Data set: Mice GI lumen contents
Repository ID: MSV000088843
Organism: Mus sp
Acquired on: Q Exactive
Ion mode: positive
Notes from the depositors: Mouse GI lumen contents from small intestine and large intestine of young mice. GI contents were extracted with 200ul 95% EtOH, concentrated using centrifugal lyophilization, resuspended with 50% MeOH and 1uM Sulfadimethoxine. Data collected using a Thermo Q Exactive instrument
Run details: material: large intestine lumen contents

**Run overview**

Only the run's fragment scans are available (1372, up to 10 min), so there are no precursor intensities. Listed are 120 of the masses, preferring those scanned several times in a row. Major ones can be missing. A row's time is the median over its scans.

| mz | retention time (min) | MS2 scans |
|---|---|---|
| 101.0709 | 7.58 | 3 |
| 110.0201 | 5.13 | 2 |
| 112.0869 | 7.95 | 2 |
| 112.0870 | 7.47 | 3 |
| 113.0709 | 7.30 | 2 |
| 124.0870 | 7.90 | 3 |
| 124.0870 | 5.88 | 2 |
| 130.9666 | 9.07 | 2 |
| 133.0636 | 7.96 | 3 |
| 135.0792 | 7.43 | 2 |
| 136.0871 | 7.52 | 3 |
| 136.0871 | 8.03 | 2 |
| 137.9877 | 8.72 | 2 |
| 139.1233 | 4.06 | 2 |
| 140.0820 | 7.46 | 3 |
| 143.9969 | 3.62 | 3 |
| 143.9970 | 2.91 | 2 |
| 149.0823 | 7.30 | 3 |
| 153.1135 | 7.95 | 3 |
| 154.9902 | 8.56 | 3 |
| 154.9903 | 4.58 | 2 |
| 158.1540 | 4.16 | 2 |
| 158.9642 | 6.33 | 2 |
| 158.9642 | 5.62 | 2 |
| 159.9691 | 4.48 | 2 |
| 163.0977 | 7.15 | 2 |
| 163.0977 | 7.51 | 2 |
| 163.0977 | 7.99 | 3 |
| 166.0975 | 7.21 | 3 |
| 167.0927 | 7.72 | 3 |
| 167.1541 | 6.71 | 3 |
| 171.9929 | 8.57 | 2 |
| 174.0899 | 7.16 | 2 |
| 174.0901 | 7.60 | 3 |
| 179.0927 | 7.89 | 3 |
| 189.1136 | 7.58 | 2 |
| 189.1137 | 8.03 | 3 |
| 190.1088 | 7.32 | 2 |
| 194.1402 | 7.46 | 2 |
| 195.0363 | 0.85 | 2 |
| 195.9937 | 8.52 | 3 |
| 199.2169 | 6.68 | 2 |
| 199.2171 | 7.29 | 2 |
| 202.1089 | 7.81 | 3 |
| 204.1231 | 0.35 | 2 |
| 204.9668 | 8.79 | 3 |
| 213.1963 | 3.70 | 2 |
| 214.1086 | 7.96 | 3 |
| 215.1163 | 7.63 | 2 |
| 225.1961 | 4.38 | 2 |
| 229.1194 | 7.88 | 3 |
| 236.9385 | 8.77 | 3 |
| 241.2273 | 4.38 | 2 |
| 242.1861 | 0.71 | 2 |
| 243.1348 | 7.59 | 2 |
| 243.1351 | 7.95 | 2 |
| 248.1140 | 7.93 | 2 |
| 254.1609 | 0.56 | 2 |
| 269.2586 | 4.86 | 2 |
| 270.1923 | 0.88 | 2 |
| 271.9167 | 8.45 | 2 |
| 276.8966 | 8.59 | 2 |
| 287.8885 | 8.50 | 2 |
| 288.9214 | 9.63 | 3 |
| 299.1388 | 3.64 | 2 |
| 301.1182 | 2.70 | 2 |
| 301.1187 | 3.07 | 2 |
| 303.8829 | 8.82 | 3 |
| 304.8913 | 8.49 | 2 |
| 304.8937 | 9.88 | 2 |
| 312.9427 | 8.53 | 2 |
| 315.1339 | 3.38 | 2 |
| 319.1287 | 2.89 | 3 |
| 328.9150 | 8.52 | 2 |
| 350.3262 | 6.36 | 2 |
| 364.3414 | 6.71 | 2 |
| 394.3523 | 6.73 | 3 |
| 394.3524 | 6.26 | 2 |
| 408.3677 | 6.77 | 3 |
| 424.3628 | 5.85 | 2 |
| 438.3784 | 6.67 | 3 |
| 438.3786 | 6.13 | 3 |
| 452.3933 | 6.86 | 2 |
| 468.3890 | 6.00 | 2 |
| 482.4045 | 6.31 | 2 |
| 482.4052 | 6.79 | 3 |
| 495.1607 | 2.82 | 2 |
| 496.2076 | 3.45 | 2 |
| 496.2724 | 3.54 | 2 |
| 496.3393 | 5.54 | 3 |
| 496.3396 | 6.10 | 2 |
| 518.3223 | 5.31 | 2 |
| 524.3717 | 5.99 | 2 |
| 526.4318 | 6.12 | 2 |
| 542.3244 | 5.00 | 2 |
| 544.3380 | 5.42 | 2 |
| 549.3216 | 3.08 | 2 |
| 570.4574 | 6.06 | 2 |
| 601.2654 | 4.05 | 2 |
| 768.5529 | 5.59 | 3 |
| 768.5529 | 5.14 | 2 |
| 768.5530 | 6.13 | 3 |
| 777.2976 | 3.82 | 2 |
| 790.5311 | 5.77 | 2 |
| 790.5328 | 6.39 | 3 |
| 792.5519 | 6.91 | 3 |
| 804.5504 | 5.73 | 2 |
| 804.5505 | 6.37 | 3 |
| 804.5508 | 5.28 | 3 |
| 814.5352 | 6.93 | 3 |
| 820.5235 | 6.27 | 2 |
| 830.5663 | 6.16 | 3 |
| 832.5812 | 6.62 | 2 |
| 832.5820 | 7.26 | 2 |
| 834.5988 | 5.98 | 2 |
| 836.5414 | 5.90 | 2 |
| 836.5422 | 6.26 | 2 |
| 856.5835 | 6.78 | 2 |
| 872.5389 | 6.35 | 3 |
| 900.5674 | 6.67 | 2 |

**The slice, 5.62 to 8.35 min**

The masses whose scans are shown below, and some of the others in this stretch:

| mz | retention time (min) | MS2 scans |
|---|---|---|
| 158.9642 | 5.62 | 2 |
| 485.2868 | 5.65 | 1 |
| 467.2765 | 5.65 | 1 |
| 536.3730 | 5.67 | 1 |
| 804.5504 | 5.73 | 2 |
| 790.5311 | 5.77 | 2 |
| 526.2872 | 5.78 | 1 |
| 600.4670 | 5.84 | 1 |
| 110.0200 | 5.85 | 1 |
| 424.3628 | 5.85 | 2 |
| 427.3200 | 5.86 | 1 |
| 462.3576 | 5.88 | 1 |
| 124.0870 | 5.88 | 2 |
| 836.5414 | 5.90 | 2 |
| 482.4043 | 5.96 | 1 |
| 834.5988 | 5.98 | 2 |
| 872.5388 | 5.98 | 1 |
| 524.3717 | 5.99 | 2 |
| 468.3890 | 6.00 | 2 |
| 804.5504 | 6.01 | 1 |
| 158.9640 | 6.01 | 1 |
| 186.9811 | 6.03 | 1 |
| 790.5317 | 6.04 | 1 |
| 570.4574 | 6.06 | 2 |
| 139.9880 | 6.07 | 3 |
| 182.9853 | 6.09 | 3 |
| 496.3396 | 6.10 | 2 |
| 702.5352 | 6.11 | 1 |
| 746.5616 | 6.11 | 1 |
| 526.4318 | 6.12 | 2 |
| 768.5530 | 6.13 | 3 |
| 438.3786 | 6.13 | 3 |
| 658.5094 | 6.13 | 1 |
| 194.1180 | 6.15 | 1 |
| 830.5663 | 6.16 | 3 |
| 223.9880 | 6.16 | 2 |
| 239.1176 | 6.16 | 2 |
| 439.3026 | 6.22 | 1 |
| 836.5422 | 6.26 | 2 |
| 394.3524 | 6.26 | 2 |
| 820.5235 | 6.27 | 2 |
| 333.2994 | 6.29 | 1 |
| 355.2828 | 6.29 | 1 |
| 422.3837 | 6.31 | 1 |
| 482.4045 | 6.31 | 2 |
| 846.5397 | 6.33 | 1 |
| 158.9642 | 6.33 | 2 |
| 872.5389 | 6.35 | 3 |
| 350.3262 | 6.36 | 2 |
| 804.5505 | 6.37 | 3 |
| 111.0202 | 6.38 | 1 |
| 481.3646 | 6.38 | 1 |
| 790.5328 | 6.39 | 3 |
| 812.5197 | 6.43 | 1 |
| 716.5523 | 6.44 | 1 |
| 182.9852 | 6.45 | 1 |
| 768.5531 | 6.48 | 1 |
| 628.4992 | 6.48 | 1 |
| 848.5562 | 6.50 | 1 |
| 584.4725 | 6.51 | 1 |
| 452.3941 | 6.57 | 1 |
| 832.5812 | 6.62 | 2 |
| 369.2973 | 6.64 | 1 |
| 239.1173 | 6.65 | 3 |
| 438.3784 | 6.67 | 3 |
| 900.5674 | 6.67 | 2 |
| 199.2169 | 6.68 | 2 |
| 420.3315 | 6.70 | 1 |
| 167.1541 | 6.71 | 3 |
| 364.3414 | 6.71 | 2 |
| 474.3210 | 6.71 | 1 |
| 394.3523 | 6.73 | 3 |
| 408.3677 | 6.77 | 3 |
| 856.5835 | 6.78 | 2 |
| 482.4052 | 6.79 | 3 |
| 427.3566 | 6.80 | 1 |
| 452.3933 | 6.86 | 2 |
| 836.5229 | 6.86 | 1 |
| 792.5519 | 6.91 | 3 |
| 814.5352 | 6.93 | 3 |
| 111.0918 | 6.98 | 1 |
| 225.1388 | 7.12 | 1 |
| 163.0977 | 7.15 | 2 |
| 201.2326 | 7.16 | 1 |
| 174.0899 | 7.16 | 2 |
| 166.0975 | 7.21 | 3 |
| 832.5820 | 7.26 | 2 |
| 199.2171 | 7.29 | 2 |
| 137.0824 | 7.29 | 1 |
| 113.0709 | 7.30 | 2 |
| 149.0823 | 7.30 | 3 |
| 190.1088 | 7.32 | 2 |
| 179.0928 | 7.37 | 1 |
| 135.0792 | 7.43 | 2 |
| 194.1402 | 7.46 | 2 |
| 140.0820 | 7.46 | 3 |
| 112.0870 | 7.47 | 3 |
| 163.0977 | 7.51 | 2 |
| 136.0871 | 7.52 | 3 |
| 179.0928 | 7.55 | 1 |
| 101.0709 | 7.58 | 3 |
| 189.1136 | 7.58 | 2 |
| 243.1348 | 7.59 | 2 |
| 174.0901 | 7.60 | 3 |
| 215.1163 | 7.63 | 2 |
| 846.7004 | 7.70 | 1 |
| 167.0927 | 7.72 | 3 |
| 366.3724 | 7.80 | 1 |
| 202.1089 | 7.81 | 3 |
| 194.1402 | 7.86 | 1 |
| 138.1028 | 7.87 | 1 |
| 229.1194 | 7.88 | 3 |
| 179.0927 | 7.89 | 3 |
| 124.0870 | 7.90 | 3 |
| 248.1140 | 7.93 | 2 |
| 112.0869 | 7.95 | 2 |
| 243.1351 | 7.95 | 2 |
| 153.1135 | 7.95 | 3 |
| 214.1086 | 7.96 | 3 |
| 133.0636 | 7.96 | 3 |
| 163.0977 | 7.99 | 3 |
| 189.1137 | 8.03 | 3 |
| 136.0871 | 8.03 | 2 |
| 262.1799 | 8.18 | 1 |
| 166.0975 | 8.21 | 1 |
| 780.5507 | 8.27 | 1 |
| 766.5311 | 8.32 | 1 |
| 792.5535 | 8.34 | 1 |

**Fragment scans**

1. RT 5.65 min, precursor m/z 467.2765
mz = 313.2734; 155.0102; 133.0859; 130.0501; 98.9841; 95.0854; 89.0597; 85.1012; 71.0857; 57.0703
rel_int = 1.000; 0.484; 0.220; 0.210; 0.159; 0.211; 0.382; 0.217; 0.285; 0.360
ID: Best ion formula, uncertain: C22H44O8P+. Estimated probability 0.68.
Annotated peaks:
313.2734 C19H37O3+
155.0102 C3H8O5P+
133.0859 C6H13O3+
98.9841 H4O4P+
95.0854 C7H11+
89.0597 C4H9O2+
85.1012 C6H13+
71.0857 C5H11+
57.0703 C4H9+

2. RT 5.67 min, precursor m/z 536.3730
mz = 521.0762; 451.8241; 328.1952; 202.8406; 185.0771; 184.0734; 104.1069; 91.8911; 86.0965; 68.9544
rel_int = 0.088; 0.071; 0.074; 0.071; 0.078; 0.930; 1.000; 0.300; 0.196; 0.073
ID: Level 3: LPC 19:1 | C27H54NO7P | [M+H]+.
Annotated peaks:
184.0734 C5H15NO4P+
104.1069 C5H14NO+
86.0965 C5H12N+

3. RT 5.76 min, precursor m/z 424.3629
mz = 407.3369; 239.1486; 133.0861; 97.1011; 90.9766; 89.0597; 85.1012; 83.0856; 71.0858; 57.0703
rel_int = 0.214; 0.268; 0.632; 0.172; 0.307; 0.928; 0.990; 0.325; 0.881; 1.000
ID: Ion C22H50NO6+, likely [M+NH4]+ of C22H46O6; structure open. Estimated probability 0.91. Class: Organooxygen compounds.
Annotated peaks:
407.3369 C22H47O6+ (loss of NH3)
239.1486 C10H23O6+
97.1011 C7H13+
85.1012 C6H13+
83.0856 C6H11+
71.0858 C5H11+
57.0703 C4H9+

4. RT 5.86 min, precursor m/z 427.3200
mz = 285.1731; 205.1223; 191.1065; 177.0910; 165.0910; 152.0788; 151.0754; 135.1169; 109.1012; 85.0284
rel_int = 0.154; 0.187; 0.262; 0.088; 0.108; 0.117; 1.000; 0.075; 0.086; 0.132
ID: The ion is C28H43O3+. Estimated probability 0.97.
Annotated peaks:
205.1223 C13H17O2+
191.1065 C12H15O2+
177.0910 C11H13O2+
165.0910 C10H13O2+
151.0754 C9H11O2+
135.1169 C10H15+
109.1012 C8H13+
85.0284 C4H5O2+
Candidates for C28H42O3 [M+H]+, with the chance of each:
13'-Hydroxy-gamma-tocotrienol, CC(=CCCC(C)=CCCC(C)=CCCC1(C)CCc2cc(O)c(C)c(C)c2O1)CO (0.23)
CC(C)=CCCC(C)=CCCC(C)=CCCC(C)(O)CCC1=CC(=O)C(C)=C(C)C1=O (0.05)
CC(C)=CCCC(C)=CCCC(C)=CCCC1(C)CCc2c(C)c(OO)cc(C)c2O1 (0.04)
CC(C)=CCCC(C)=CCCC(C)=CCCC1(C)CCc2cc(OO)c(C)c(C)c2O1 (0.04)
other (0.64)

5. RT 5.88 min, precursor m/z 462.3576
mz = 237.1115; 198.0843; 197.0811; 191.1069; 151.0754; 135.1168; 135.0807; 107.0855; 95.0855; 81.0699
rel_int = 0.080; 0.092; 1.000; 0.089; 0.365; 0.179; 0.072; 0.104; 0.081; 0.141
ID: Best ion formula, uncertain: C28H48NO4+. Estimated probability 0.78.
Annotated peaks:
237.1115 C13H17O4+
197.0811 C10H13O4+
191.1069 C12H15O2+
151.0754 C9H11O2+
135.1168 C10H15+
135.0807 C9H11O+
107.0855 C8H11+
95.0855 C7H11+
81.0699 C6H9+

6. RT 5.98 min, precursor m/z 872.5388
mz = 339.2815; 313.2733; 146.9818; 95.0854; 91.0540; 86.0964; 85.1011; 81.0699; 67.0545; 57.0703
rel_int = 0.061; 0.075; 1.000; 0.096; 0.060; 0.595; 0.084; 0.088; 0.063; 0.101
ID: Small ions: 95.0854 C7H11+, 91.0540 C7H7+, 86.0964 C5H12N+, 85.1011 C6H13+, 81.0699 C6H9+, 67.0545 C5H7+, 57.0703 C4H9+. Often a marker: 86.0964 (leucine or isoleucine immonium); isomers are possible. Formula: undetermined. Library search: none.

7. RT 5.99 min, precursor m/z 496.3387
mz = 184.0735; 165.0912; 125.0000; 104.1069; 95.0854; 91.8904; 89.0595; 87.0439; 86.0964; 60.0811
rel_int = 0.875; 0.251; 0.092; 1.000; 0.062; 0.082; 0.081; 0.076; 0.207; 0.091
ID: [M+H]+ of LPC 16:0, C24H50NO7P (rule-based lipid annotation).
Annotated peaks:
184.0735 C5H15NO4P+
165.0912 C10H13O2+
125.0000 C2H6O4P+
104.1069 C5H14NO+
95.0854 C7H11+
87.0439 C4H7O2+
86.0964 C5H12N+
60.0811 C3H10N+

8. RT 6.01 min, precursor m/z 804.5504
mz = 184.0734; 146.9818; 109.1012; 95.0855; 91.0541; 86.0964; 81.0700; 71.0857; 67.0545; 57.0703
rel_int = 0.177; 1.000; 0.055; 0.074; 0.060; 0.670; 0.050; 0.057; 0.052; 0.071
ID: Ion C44H80NNaO8P+, likely [M+Na]+ of C44H80NO8P; structure open. Estimated probability 0.75. Class: Glycerophospholipids.
Annotated peaks:
146.9818 C2H5NaO4P+
109.1012 C8H13+
95.0855 C7H11+
91.0541 C7H7+
86.0964 C5H12N+
81.0700 C6H9+
71.0857 C5H11+
67.0545 C5H7+
57.0703 C4H9+

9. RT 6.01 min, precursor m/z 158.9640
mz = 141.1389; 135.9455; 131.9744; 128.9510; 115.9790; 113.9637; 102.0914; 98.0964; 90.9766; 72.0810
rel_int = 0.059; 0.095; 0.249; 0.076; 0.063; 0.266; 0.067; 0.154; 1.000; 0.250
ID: Reads as salt cluster ion. Estimated probability 0.80.

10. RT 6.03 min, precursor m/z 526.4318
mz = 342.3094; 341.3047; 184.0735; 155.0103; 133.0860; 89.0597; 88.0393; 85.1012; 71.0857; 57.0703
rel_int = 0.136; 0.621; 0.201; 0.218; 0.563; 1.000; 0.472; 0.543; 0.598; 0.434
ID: The ion is C27H60NO8+. Estimated probability 0.93.
Annotated peaks:
85.1012 C6H13+
71.0857 C5H11+
57.0703 C4H9+

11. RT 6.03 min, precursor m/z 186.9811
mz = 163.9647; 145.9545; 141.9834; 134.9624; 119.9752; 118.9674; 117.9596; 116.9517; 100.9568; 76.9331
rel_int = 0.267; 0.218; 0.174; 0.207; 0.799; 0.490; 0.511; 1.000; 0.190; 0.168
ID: Reads as inorganic or metal-containing ion. Estimated probability 0.80.

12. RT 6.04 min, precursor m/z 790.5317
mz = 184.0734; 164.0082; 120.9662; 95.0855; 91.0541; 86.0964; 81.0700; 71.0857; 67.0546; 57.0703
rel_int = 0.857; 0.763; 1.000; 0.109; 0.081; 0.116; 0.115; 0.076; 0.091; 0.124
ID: Best ion formula, uncertain: C43H78NNaO8P+. Estimated probability 0.58.
Annotated peaks:
164.0082 C2H8NNaO4P+
95.0855 C7H11+
91.0541 C7H7+
86.0964 C5H12N+
81.0700 C6H9+
71.0857 C5H11+
67.0546 C5H7+
57.0703 C4H9+

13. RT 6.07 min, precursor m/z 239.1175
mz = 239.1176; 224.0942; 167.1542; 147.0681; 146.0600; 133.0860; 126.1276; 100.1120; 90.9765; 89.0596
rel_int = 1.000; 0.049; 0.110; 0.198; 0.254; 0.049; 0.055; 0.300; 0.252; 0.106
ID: Best ion formula, uncertain: C15H15N2O+. The call may need more than this one scan.

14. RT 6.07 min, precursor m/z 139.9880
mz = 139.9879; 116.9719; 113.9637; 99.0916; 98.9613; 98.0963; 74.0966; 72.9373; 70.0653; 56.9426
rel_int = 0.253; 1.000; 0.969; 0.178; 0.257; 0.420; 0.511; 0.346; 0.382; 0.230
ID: Reads as inorganic or metal-containing ion. This scan alone may not settle the call. Estimated probability 0.78.

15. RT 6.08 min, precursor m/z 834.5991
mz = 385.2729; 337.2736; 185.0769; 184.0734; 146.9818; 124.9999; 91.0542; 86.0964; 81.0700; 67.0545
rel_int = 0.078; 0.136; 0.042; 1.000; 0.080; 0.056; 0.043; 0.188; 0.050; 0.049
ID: Lipid PC 40:6 (C48H84NO8P, [M+H]+); chains and positions are not fixed. Estimated probability 0.94.
Annotated peaks:
385.2729 C25H37O3+
337.2736 C21H37O3+
184.0734 C5H15NO4P+
124.9999 C2H6O4P+
91.0542 C7H7+
86.0964 C5H12N+
81.0700 C6H9+
67.0545 C5H7+

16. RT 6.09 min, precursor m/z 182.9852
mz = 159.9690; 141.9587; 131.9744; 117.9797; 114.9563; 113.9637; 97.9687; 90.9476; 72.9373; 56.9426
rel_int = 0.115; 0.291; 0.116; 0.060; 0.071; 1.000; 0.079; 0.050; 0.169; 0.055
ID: Reads as inorganic or metal-containing ion. Estimated probability 0.80.

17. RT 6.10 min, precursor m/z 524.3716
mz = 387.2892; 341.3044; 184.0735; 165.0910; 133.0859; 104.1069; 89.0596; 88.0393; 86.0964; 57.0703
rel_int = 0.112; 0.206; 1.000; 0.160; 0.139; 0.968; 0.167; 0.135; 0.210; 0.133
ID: [M+H]+ of LPC 18:0, C26H54NO7P (rule-based lipid annotation).
Annotated peaks:
387.2892 C25H39O3+
341.3044 C21H41O3+
184.0735 C5H15NO4P+
165.0910 C10H13O2+
104.1069 C5H14NO+
88.0393 C3H6NO2+
86.0964 C5H12N+
57.0703 C4H9+

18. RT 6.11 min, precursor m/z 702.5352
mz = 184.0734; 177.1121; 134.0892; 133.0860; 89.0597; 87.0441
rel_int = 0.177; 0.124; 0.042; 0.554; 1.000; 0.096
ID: Ion C35H76NO12+, likely [M+NH4]+ of C35H72O12; structure open. Estimated probability 0.84.
Annotated peaks:
177.1121 C8H17O4+
133.0860 C6H13O3+
89.0597 C4H9O2+
87.0441 C4H7O2+
Candidates for C35H72O12 [M+NH4]+, with the chance of each:
CCCCCCCCCCCCCOCCOCCOCCOCCOCCOCCOCCOCCOCCOCCOCCO (0.46)
CC(C)CCCCCCCCCCOCCOCCOCCOCCOCCOCCOCCOCCOCCOCCOCCO (0.04)
other (0.50)

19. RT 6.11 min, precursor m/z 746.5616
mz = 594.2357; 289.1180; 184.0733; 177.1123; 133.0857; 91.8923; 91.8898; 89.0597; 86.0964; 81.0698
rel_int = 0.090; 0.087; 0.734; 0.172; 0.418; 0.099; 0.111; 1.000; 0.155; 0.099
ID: Small ions: 133.0857 C6H13O3+, 89.0597 C4H9O2+, 86.0964 C5H12N+, 81.0698 C6H9+. Often a marker: 133.0857 (polyethylene glycol unit), 89.0597 (polyethylene glycol unit); isomers are possible. Formula: undetermined. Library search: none.

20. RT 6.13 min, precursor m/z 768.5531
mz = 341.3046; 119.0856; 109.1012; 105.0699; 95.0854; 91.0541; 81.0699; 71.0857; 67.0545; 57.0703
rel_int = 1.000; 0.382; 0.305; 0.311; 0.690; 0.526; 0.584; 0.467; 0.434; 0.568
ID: The ion is C43H79NO8P+. Estimated probability 0.97. Class: Glycerophospholipids.
Annotated peaks:
341.3046 C21H41O3+
119.0856 C9H11+
109.1012 C8H13+
105.0699 C8H9+
95.0854 C7H11+
91.0541 C7H7+
81.0699 C6H9+
71.0857 C5H11+
67.0545 C5H7+
57.0703 C4H9+

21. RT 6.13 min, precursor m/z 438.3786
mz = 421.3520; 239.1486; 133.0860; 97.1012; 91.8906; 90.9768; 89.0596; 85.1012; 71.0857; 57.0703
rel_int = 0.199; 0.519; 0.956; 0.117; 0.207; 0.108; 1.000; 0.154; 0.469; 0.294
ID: Ion C23H52NO6+, likely [M+NH4]+ of C23H48O6; structure open. Estimated probability 0.97. Class: Organooxygen compounds.
Annotated peaks:
421.3520 C23H49O6+ (loss of NH3)
239.1486 C10H23O6+
97.1012 C7H13+
85.1012 C6H13+
71.0857 C5H11+
57.0703 C4H9+

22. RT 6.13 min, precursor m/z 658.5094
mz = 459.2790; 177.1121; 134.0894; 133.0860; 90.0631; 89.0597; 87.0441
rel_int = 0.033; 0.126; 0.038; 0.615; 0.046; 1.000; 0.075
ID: Ion C33H72NO11+, likely [M+NH4]+ of C33H68O11; structure open. Estimated probability 0.74. Class: Organooxygen compounds.
Annotated peaks:
177.1121 C8H17O4+
133.0860 C6H13O3+
89.0597 C4H9O2+
87.0441 C4H7O2+
Candidates for C33H68O11 [M+NH4]+, with the chance of each:
CCCCCCCCCCCC(C)OCCOCCOCCOCCOCCOCCOCCOCCOCCOCCO (0.21)
C13-Alcohol-10-ethoxylate, CCCCCCCCCCCCCOCCOCCOCCOCCOCCOCCOCCOCCOCCOCCO (0.17)
other (0.62)

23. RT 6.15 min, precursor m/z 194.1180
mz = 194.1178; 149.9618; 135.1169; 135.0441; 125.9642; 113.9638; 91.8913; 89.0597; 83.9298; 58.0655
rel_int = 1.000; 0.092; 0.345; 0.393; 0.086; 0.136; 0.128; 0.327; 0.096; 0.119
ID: Best ion formula, uncertain: C11H16NO2+. Estimated probability 0.80.
Annotated peaks:
194.1178 C11H16NO2+ precursor
135.1169 C10H15+ (loss of CHNO2)
135.0441 C8H7O2+ (loss of C3H9N)
58.0655 C3H8N+

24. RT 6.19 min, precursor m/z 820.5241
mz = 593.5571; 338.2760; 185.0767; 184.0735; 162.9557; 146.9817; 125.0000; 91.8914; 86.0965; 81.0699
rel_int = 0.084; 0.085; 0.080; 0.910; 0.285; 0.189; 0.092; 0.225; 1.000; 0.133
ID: Small ions: 86.0965 C5H12N+, 81.0699 C6H9+. Formula: undetermined. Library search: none.

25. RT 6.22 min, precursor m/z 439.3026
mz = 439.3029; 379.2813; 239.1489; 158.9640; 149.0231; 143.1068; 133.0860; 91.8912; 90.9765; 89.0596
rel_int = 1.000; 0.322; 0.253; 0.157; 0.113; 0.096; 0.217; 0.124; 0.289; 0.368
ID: Mass differences fit C2H4O2 to 379.2813. Small ions: 143.1068 C8H15O2+, 133.0860 C6H13O3+, 89.0596 C4H9O2+. Often a marker: 133.0860 (polyethylene glycol unit), 89.0596 (polyethylene glycol unit); isomers are possible. Formula: undetermined. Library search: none.

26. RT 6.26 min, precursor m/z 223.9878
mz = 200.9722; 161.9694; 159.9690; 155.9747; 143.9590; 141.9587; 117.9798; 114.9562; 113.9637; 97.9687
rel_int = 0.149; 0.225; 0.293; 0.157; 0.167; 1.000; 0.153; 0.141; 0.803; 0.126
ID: Reads as inorganic or metal-containing ion. Estimated probability 0.80.

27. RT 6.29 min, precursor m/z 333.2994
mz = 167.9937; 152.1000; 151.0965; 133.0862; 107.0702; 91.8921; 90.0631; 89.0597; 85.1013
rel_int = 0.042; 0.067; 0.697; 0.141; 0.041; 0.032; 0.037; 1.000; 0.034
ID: Tentatively 2-[2-(2-tridecoxyethoxy)ethoxy]ethanol, CCCCCCCCCCCCCOCCOCCOCCO or a related isomer (C19H40O4, [M+H]+). Estimated probability 0.60. Class: Organooxygen compounds.
Annotated peaks:
151.0965 C6H15O4+
107.0702 C4H11O3+

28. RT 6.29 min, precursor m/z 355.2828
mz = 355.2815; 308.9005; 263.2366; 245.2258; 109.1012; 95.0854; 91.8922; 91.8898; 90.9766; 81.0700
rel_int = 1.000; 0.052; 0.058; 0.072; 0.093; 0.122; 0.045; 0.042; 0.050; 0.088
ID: Small ions: 109.1012 C8H13+, 95.0854 C7H11+, 81.0700 C6H9+. Tentative formulas, best first: C21H39O4+ 0.20. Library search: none.

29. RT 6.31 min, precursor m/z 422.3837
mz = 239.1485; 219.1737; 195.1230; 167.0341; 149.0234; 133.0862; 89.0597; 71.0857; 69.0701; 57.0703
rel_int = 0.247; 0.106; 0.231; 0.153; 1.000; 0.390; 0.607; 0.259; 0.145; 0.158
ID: Best ion formula, uncertain: C23H52NO5+. Estimated probability 0.51.
Annotated peaks:
219.1737 C15H23O+
195.1230 C8H19O5+
71.0857 C5H11+
69.0701 C5H9+
57.0703 C4H9+

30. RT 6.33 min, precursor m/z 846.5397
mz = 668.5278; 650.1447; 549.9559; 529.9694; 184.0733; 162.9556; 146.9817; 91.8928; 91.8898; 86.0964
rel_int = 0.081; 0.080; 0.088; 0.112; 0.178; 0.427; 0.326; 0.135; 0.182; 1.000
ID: Small ions: 86.0964 C5H12N+. Formula: undetermined. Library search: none.

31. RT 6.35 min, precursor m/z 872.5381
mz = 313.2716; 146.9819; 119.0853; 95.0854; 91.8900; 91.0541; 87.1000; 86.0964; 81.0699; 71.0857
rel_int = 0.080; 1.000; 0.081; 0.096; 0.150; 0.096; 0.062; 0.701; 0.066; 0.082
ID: Small ions: 119.0853 C9H11+, 95.0854 C7H11+, 91.0541 C7H7+, 86.0964 C5H12N+, 81.0699 C6H9+, 71.0857 C5H11+. Often a marker: 86.0964 (leucine or isoleucine immonium); isomers are possible. Formula: undetermined. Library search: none.

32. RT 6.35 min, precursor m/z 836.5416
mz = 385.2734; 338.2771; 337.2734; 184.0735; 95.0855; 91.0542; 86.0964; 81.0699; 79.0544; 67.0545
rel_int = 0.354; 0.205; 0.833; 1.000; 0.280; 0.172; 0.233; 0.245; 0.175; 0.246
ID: Ion C46H79NO10P+, likely [M+H]+ of C46H78NO10P; structure open. Estimated probability 0.90.
Annotated peaks:
385.2734 C25H37O3+
337.2734 C21H37O3+
184.0735 C5H15NO4P+
95.0855 C7H11+
91.0542 C7H7+
86.0964 C5H12N+
81.0699 C6H9+
79.0544 C6H7+
67.0545 C5H7+

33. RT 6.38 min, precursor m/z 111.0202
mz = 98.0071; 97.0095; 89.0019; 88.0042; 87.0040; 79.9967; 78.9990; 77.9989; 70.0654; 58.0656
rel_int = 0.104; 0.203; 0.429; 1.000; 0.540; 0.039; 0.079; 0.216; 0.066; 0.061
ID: Formula: undetermined. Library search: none.

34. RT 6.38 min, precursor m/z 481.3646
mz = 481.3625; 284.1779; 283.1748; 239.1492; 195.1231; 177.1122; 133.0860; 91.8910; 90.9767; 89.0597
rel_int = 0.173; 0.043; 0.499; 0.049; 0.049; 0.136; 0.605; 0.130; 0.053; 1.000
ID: Small ions: 133.0860 C6H13O3+, 89.0597 C4H9O2+. Often a marker: 133.0860 (polyethylene glycol unit), 89.0597 (polyethylene glycol unit); isomers are possible. Formula: undetermined. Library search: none.

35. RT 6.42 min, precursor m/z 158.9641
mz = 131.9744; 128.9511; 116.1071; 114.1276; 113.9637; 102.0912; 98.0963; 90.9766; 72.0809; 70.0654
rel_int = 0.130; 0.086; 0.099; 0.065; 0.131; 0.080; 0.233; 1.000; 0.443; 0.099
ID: Reads as salt cluster ion. This scan alone may not settle the call. Estimated probability 0.78.

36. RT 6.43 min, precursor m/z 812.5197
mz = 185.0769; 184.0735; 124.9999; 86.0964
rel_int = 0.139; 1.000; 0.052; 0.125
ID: The ion is best explained as C47H75NO8P+.
Annotated peaks:
184.0735 C5H15NO4P+
124.9999 C2H6O4P+
86.0964 C5H12N+

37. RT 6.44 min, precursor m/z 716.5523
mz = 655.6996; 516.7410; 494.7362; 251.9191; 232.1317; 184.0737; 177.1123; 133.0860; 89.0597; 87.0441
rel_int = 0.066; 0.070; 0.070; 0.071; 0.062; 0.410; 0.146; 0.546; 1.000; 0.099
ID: Small ions: 133.0860 C6H13O3+, 89.0597 C4H9O2+, 87.0441 C4H7O2+. Often a marker: 133.0860 (polyethylene glycol unit), 89.0597 (polyethylene glycol unit); isomers are possible. Formula: undetermined. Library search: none.

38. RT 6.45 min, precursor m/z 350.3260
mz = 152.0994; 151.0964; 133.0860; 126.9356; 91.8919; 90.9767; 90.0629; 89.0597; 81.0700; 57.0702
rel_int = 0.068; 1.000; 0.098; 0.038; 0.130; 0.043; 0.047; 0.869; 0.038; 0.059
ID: Elutes with scan 27, and the two masses fit one molecule, C19H40O4, as [M+H]+ there and [M+NH4]+ here. So this ion is probably C19H44NO4+.
Annotated peaks:
151.0964 C6H15O4+
57.0702 C4H9+
Candidates for C19H40O4 [M+NH4]+, with the chance of each:
2-[2-(2-tridecoxyethoxy)ethoxy]ethanol, CCCCCCCCCCCCCOCCOCCOCCO (0.27)
2-[2-(2-tridecan-2-yloxyethoxy)ethoxy]ethanol, CCCCCCCCCCCC(C)OCCOCCOCCO (0.04)
2-[2-[2-(11-methyldodecoxy)ethoxy]ethoxy]ethanol, CC(C)CCCCCCCCCCOCCOCCOCCO (0.03)
other (0.66)

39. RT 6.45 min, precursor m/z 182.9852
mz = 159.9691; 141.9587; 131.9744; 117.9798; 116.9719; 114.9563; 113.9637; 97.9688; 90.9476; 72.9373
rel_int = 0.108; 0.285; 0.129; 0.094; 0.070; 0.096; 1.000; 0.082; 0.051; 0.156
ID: Reads as inorganic or metal-containing ion. Estimated probability 0.80.

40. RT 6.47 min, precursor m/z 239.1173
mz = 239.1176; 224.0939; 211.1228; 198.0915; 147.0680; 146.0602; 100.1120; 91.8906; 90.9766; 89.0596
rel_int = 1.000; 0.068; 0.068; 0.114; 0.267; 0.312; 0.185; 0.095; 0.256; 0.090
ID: The ion is C15H15N2O+. This scan alone may not settle the call. Estimated probability 0.93.
Annotated peaks:
239.1176 C15H15N2O+ precursor
224.0939 C14H12N2O+•
211.1228 C14H15N2+ (loss of CO)
198.0915 C13H12NO+ (loss of C2H3N)
147.0680 C9H9NO+•
146.0602 C9H8NO+ (loss of C6H7N)

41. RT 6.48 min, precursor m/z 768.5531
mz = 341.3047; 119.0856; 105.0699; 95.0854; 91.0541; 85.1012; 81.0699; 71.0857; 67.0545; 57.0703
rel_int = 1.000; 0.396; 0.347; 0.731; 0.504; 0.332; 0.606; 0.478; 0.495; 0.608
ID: Lipid PE 38:4 (C43H78NO8P, [M+H]+); chains and positions are not fixed. Estimated probability 0.93.
Annotated peaks:
341.3047 C21H41O3+
119.0856 C9H11+
105.0699 C8H9+
95.0854 C7H11+
91.0541 C7H7+
85.1012 C6H13+
81.0699 C6H9+
71.0857 C5H11+
67.0545 C5H7+
57.0703 C4H9+

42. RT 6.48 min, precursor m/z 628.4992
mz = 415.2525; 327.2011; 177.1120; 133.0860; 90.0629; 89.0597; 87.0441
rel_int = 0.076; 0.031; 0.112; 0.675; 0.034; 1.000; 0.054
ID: Tentatively CCCCCCCCCCCCCCOCCOCCOCCOCCOCCOCCOCCOCCOCCO or a related isomer (C32H66O10, [M+NH4]+). Estimated probability 0.65. Class: Organooxygen compounds.
Annotated peaks:
415.2525 C18H39O10+
177.1120 C8H17O4+
133.0860 C6H13O3+
89.0597 C4H9O2+
87.0441 C4H7O2+

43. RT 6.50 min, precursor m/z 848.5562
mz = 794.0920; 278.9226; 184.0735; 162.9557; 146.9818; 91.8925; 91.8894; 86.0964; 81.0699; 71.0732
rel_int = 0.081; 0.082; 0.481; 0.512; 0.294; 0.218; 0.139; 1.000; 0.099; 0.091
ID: Tentatively the lipid PC 38:4 (C46H84NO8P, [M+K]+). Another ion of the same compound would help confirm this. Estimated probability 0.53.
Annotated peaks:
162.9557 C2H5KO4P+
86.0964 C5H12N+
81.0699 C6H9+

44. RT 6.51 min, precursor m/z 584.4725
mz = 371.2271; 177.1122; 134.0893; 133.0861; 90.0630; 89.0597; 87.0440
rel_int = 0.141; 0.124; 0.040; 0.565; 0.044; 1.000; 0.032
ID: Tentatively CCCCCCCCCCCCCCOCCOCCOCCOCCOCCOCCOCCOCCO or a related isomer (C30H62O9, [M+NH4]+). Estimated probability 0.60. Class: Organooxygen compounds.
Annotated peaks:
371.2271 C16H35O9+
177.1122 C8H17O4+
133.0861 C6H13O3+
89.0597 C4H9O2+

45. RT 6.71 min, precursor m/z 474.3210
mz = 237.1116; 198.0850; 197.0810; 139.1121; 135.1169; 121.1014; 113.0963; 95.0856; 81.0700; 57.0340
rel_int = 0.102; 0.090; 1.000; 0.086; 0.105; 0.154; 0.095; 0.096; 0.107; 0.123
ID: Best ion formula, uncertain: C28H44NO5+. Estimated probability 0.74.
Annotated peaks:
237.1116 C13H17O4+
197.0810 C10H13O4+
139.1121 C9H15O+
135.1169 C10H15+
121.1014 C9H13+
113.0963 C7H13O+
95.0856 C7H11+
81.0700 C6H9+
57.0340 C3H5O+

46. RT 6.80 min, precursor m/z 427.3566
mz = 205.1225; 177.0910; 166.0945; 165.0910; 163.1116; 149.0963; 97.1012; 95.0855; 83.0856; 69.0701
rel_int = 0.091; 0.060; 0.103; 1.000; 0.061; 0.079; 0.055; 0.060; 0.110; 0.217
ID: The ion is C29H47O2+. Estimated probability 0.99. Class: Prenol lipids.
Annotated peaks:
205.1225 C13H17O2+
177.0910 C11H13O2+
165.0910 C10H13O2+
163.1116 C11H15O+
149.0963 C10H13O+
97.1012 C7H13+
95.0855 C7H11+
83.0856 C6H11+
69.0701 C5H9+

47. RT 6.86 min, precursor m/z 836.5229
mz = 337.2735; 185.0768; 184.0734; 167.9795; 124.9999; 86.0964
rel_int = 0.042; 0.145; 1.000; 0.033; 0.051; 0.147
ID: The ion is best explained as C49H75NO8P+.
Annotated peaks:
337.2735 C21H37O3+
184.0734 C5H15NO4P+
124.9999 C2H6O4P+
86.0964 C5H12N+

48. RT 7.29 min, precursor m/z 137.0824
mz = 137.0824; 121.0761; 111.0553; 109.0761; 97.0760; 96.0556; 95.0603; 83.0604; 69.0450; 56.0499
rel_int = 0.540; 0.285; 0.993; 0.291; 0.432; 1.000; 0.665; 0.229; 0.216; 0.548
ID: The ion is C6H9N4+. Estimated probability 0.96.
Annotated peaks:
137.0824 C6H9N4+ precursor
97.0760 C5H9N2+ (loss of CN2)
96.0556 C4H6N3+ (loss of C2H3N)
95.0603 C5H7N2+ (loss of CH2N2)
83.0604 C4H7N2+ (loss of C2H2N2)
69.0450 C3H5N2+ (loss of C3H4N2)
56.0499 C3H6N+ (loss of C3H3N3)

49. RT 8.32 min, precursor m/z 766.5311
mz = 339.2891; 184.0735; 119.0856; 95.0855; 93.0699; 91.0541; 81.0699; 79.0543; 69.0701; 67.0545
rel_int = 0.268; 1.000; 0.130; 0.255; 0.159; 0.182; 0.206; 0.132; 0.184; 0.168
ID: Small ions: 119.0856 C9H11+, 95.0855 C7H11+, 93.0699 C7H9+, 91.0541 C7H7+, 81.0699 C6H9+, 79.0543 C6H7+, 69.0701 C5H9+, 67.0545 C5H7+. Often a marker: 91.0541 (benzyl or tropylium); isomers are possible. Formula: undetermined. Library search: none.

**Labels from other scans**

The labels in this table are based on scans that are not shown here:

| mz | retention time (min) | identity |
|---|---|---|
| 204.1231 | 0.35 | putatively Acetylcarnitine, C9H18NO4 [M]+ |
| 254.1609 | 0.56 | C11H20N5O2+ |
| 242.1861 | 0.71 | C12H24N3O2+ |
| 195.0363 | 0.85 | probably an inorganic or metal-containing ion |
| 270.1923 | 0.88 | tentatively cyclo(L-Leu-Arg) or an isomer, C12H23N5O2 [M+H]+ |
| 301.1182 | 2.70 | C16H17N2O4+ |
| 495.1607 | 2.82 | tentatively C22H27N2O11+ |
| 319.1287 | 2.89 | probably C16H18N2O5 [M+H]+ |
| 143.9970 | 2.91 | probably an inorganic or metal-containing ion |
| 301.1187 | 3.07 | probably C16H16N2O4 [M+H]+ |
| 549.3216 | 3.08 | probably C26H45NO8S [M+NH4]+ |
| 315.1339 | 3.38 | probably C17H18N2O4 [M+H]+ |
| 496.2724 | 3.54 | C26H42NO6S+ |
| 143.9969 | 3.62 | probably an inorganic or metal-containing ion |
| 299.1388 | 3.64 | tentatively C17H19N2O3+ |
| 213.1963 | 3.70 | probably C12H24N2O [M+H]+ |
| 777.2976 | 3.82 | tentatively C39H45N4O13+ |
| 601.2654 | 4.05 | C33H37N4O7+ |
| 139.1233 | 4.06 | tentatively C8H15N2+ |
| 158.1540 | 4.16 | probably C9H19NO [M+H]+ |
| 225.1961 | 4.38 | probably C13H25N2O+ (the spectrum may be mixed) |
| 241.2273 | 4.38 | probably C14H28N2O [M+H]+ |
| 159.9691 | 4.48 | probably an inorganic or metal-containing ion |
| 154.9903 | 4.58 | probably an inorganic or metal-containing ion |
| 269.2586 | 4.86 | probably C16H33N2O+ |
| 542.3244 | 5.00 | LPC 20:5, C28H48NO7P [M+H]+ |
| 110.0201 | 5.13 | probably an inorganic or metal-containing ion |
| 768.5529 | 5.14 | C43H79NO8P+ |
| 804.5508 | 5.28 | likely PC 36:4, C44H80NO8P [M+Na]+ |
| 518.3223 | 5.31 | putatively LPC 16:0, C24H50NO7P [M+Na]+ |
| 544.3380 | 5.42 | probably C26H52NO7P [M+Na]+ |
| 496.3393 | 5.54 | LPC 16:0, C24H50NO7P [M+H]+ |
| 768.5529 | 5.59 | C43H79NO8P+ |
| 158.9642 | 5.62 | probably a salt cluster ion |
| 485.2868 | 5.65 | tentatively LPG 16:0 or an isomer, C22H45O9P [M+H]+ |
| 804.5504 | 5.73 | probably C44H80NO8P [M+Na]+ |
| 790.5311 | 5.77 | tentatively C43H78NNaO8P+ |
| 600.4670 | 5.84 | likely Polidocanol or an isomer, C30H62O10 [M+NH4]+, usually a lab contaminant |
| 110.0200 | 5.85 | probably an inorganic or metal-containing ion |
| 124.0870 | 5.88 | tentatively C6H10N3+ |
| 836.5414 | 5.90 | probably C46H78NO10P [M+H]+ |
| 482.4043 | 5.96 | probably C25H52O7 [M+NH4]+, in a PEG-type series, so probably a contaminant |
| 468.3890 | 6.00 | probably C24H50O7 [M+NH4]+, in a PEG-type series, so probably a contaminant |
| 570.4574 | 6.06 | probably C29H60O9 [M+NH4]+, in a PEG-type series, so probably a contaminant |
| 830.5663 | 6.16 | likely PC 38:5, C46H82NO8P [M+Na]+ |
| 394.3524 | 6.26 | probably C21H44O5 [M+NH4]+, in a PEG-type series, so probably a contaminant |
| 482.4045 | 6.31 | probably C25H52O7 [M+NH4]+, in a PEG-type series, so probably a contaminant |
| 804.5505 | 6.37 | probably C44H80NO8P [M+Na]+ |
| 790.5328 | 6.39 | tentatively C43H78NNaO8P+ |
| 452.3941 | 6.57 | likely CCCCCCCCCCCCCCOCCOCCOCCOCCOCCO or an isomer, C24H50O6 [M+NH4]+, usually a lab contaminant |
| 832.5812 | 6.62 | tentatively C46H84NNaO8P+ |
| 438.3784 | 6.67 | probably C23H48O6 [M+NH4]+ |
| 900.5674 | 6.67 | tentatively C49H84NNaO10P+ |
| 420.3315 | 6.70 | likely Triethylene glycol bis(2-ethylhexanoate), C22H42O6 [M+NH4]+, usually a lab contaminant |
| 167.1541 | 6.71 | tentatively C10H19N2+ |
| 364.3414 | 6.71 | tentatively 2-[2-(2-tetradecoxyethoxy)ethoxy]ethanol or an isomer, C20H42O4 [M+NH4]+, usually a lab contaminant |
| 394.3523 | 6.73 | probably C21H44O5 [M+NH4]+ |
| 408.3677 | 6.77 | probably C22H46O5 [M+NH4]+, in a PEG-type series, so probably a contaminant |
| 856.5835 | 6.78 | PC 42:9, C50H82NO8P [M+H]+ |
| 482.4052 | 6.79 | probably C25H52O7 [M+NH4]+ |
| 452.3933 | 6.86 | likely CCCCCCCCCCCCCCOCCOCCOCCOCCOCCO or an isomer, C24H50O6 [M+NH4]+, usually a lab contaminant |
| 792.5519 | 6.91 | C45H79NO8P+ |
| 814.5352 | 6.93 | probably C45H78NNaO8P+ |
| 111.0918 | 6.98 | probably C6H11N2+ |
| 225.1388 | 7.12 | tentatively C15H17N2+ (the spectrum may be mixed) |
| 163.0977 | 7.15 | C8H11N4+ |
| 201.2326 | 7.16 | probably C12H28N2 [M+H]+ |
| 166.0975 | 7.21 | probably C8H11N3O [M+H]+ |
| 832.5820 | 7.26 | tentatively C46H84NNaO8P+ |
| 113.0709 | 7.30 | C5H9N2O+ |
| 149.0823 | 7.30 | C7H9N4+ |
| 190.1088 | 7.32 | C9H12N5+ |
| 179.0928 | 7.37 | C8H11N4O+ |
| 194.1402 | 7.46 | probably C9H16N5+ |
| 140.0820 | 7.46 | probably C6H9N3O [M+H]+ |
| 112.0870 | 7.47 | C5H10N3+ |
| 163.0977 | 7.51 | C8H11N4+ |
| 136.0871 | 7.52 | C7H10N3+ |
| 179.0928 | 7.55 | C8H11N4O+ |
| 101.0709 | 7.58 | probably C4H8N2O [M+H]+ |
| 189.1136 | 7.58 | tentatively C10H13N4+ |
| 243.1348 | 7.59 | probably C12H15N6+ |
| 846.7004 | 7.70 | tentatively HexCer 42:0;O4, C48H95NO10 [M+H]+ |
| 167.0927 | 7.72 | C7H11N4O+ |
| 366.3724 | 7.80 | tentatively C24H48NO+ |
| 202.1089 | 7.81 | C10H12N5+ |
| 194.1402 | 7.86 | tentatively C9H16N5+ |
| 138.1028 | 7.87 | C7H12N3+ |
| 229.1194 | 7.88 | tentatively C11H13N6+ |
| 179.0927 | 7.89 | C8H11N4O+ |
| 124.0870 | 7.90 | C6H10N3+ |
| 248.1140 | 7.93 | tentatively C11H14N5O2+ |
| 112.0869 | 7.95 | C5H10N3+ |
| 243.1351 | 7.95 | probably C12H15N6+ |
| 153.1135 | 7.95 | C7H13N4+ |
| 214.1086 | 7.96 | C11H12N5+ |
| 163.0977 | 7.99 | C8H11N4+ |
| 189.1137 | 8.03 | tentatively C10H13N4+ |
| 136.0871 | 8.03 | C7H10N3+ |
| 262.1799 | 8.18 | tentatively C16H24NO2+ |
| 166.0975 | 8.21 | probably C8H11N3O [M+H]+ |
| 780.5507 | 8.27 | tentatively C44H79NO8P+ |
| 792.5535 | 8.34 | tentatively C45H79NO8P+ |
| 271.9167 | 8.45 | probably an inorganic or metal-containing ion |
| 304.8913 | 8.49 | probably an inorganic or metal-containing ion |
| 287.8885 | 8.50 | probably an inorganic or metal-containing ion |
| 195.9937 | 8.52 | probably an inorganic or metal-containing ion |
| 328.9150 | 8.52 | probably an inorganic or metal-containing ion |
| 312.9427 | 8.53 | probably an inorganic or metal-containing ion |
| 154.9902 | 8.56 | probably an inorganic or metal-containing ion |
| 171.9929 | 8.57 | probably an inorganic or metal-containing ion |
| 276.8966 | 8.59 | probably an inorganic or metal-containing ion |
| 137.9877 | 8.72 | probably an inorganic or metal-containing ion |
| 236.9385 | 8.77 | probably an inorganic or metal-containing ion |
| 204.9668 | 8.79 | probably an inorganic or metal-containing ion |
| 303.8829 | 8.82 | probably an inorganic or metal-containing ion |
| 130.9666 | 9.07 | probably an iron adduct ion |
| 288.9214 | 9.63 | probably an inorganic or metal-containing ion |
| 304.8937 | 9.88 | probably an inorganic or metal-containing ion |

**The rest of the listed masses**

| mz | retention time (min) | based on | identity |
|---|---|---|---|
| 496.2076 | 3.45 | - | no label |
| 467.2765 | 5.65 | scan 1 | tentatively C22H44O8P+ |
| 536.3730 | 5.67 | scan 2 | LPC 19:1, C27H54NO7P [M+H]+ |
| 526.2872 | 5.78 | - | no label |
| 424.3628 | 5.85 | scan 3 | probably C22H46O6 [M+NH4]+, in a PEG-type series, so probably a contaminant |
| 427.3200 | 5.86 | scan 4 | C28H43O3+ |
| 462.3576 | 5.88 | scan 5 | tentatively C28H48NO4+ |
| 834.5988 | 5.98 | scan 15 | PC 40:6, C48H84NO8P [M+H]+ |
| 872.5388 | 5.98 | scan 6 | no label |
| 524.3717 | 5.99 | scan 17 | LPC 18:0, C26H54NO7P [M+H]+ |
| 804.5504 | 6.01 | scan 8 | probably C44H80NO8P [M+Na]+ |
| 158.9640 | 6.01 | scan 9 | probably a salt cluster ion |
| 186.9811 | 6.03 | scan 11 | probably an inorganic or metal-containing ion |
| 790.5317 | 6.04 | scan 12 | tentatively C43H78NNaO8P+ |
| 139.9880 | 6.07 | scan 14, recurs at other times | probably an inorganic or metal-containing ion (perhaps background, or a peak's tail) |
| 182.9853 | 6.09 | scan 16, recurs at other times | probably an inorganic or metal-containing ion (perhaps background, or a peak's tail) |
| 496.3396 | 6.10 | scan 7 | LPC 16:0, C24H50NO7P [M+H]+ |
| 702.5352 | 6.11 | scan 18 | probably C35H72O12 [M+NH4]+ |
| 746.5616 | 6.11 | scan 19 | no label |
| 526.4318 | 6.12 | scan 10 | C27H60NO8+, in a PEG-type series, so probably a contaminant |
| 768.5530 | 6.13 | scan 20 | C43H79NO8P+ |
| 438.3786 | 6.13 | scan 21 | probably C23H48O6 [M+NH4]+, in a PEG-type series, so probably a contaminant |
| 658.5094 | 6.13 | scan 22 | probably C33H68O11 [M+NH4]+ |
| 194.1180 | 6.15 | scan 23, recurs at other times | tentatively C11H16NO2+ (perhaps background, or a peak's tail) |
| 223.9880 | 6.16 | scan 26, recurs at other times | probably an inorganic or metal-containing ion (perhaps background, or a peak's tail) |
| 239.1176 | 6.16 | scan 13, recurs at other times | tentatively C15H15N2O+ (perhaps background, or a peak's tail) |
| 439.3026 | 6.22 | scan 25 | no label |
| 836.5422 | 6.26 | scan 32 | probably C46H78NO10P [M+H]+ |
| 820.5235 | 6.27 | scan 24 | no label |
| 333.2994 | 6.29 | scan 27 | tentatively 2-[2-(2-tridecoxyethoxy)ethoxy]ethanol or an isomer, C19H40O4 [M+H]+, usually a lab contaminant |
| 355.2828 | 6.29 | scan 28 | no label |
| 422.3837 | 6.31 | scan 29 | tentatively C23H52NO5+ |
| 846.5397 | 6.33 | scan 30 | no label |
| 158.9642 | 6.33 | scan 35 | probably a salt cluster ion |
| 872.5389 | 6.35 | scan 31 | no label |
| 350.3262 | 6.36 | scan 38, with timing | probably [M+NH4]+ of the molecule that gives 333.2994 (tentatively 2-[2-(2-tridecoxyethoxy)ethoxy]ethanol or an isomer), usually a lab contaminant |
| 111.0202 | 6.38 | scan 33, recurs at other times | no label (perhaps background, or a peak's tail) |
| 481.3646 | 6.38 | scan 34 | no label |
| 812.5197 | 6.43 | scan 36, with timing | C47H75NO8P+, though it may just be [M+2Na-H]+ of the molecule that gives 768.5531 (PE 38:4) |
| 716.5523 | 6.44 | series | likely an ethoxylated polymer, one of a series 44.026 Da apart in neutral mass |
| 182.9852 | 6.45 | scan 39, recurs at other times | probably an inorganic or metal-containing ion (perhaps background, or a peak's tail) |
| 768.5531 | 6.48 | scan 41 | PE 38:4, C43H78NO8P [M+H]+ |
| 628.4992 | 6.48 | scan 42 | tentatively CCCCCCCCCCCCCCOCCOCCOCCOCCOCCOCCOCCOCCOCCO or an isomer, C32H66O10 [M+NH4]+, usually a lab contaminant |
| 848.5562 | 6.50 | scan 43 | tentatively PC 38:4, C46H84NO8P [M+K]+ |
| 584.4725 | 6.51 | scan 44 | tentatively CCCCCCCCCCCCCCOCCOCCOCCOCCOCCOCCOCCOCCO or an isomer, C30H62O9 [M+NH4]+, usually a lab contaminant |
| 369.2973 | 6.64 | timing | probably [M+Na]+ of the molecule that gives 364.3414 (tentatively 2-[2-(2-tetradecoxyethoxy)ethoxy]ethanol or an isomer), usually a lab contaminant |
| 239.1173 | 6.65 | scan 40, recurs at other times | probably C15H15N2O+ (perhaps background, or a peak's tail) |
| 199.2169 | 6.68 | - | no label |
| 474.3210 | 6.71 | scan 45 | tentatively C28H44NO5+ |
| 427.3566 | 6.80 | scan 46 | C29H47O2+ |
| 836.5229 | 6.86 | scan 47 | C49H75NO8P+ |
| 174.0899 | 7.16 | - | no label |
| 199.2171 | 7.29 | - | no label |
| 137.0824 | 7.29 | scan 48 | C6H9N4+ |
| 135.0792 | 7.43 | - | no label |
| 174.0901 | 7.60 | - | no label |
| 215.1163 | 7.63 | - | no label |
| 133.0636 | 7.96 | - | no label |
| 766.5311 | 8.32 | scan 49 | no label |

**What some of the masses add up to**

- At 6.29 min, 2 masses probably come from one molecule, tentatively 2-[2-(2-tridecoxyethoxy)ethoxy]ethanol or an isomer (C19H40O4), usually a lab contaminant: 333.2994 [M+H]+ and 350.3262 [M+NH4]+.
- At 6.71 min, 2 masses probably come from one molecule, tentatively 2-[2-(2-tetradecoxyethoxy)ethoxy]ethanol or an isomer (C20H42O4), usually a lab contaminant: 364.3414 [M+NH4]+ and 369.2973 [M+Na]+.